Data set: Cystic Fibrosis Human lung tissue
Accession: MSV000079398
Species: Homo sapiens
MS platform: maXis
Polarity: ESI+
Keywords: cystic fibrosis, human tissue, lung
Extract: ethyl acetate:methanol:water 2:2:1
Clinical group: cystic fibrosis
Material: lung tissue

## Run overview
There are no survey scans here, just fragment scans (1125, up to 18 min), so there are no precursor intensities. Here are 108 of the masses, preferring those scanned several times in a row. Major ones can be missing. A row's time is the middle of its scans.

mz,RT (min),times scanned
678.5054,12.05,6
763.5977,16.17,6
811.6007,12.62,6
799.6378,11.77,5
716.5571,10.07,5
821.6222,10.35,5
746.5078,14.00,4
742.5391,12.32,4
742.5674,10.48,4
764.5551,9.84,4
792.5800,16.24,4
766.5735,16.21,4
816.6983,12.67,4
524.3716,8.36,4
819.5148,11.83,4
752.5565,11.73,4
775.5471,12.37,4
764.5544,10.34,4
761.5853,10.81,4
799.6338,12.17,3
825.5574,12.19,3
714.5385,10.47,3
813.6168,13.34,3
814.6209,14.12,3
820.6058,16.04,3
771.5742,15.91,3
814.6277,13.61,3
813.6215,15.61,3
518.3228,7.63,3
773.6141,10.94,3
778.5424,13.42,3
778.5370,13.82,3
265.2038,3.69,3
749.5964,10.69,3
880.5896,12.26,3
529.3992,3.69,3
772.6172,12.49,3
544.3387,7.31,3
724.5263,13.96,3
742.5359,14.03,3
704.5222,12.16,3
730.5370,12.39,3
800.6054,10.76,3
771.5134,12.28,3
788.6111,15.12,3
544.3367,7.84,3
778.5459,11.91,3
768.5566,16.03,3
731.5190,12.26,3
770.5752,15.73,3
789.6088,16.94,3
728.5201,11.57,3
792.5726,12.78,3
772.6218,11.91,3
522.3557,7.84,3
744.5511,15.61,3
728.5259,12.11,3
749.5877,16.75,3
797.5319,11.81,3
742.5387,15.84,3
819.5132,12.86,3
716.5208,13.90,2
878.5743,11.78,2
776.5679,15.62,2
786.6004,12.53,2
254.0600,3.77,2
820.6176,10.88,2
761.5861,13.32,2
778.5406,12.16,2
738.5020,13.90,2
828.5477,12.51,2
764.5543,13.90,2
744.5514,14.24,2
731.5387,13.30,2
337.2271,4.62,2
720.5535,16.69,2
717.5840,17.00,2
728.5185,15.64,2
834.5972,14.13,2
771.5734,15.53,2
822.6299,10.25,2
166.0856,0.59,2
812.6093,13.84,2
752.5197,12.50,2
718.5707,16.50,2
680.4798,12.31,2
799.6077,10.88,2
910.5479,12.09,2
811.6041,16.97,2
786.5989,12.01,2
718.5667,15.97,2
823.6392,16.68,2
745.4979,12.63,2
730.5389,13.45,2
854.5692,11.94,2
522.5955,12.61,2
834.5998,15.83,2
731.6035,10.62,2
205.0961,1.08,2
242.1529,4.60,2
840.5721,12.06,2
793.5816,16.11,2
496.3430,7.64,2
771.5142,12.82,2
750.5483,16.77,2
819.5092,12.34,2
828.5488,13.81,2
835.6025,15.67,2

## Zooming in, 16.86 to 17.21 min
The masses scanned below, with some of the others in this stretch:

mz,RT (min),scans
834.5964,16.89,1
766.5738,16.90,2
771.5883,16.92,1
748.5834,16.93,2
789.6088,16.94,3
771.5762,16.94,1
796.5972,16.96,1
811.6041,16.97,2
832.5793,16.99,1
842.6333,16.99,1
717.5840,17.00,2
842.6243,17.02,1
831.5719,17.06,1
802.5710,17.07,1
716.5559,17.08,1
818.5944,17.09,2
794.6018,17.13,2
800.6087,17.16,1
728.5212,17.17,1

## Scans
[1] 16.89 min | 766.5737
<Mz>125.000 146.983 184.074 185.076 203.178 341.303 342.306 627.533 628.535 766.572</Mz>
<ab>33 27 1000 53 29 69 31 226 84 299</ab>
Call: Ion formula probably C44H81NO7P+.
Annotated peaks:
766.572 = precursor
627.533 = C41H71O4+
341.303 = C21H41O3+

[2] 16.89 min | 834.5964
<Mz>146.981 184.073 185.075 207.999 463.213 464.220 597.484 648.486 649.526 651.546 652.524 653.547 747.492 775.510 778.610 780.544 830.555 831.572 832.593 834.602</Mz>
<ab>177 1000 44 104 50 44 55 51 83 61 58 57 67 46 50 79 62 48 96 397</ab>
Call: Likely formula C48H84NO8P ([M+H]+, ion C48H85NO8P+).
Annotated peaks:
834.602 = precursor
778.610 = C46H85NO6P+ (loss of C2O2)
747.492 = C43H72O8P+ (loss of C5H13N)
464.220 = C24H35NO6P+
207.999 = C5H7NO6P+

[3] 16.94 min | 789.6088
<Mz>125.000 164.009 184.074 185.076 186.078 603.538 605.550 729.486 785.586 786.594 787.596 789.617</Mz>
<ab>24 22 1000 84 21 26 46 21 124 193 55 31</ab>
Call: Tentatively the lipid PC 33:0 (C41H82NO8P, [M+CH3CN+H]+). Another ion of the same compound would help confirm this.

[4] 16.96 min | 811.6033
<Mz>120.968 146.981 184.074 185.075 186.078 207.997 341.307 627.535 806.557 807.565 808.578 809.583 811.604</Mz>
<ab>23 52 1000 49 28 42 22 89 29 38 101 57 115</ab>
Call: Likely the lipid PC 38:4 (C46H84NO8P, [M+H]+). What was isolated is the M+1 isotope of that ion.

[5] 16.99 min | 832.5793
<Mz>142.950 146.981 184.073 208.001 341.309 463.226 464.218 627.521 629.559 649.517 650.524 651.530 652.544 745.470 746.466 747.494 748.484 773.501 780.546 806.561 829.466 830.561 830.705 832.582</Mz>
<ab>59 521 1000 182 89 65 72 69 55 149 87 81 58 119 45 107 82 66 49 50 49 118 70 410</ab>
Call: Likely formula C48H82NO8P ([M+H]+, ion C48H83NO8P+).
Annotated peaks:
832.582 = precursor
747.494 = C43H72O8P+ (loss of C5H11N)
650.524 = C39H73NO4P+
464.218 = C24H35NO6P+
463.226 = C25H36O6P+

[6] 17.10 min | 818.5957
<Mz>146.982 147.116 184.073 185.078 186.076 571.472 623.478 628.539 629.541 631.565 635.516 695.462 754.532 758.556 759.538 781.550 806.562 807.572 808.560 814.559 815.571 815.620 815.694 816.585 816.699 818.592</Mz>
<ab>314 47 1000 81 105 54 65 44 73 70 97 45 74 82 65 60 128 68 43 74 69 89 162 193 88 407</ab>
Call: Likely the lipid PC 36:2;O2 (C44H84NO10P, [M+H]+). A better scan would help confirm this.
Annotated peaks:
818.592 = precursor
754.532 = C42H77NO8P+
635.516 = C39H72O4P+
631.565 = C41H75O4+
628.539 = C37H75NO4P+
147.116 = C11H15+

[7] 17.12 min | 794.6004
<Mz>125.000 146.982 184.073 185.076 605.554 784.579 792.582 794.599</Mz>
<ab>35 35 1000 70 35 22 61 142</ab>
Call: Ion formula probably C46H85NO7P+. Likely class: Glycerophospholipids.

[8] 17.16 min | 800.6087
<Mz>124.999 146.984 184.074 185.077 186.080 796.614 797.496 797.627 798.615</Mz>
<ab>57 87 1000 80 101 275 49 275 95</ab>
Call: Likely formula C45H86NO8P ([M+H]+, ion C45H87NO8P+).

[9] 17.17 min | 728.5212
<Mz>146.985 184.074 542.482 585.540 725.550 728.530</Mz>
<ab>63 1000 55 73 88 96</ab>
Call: Likely formula C40H74NO8P ([M+H]+, ion C40H75NO8P+). A better scan would help confirm this.

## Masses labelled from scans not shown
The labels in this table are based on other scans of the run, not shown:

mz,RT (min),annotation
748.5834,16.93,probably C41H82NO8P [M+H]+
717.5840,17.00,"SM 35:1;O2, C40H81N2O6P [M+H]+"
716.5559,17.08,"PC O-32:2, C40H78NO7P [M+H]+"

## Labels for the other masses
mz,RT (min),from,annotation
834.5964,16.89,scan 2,probably C48H84NO8P [M+H]+
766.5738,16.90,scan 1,tentatively C44H81NO7P+
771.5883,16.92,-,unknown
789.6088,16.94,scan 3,"tentatively PC 33:0, C41H82NO8P [M+CH3CN+H]+"
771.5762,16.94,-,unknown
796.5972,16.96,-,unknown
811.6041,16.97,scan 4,perhaps an isotope peak of C46H85NO8P+
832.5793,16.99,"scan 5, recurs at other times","probably C48H82NO8P [M+H]+ (perhaps background, or a peak's tail)"
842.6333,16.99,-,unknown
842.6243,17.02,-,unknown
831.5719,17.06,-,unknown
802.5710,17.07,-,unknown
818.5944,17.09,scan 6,"likely PC 36:2;O2, C44H84NO10P [M+H]+"
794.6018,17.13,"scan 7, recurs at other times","tentatively C46H85NO7P+ (perhaps background, or a peak's tail)"
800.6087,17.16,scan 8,probably C45H86NO8P [M+H]+
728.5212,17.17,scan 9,probably C40H74NO8P [M+H]+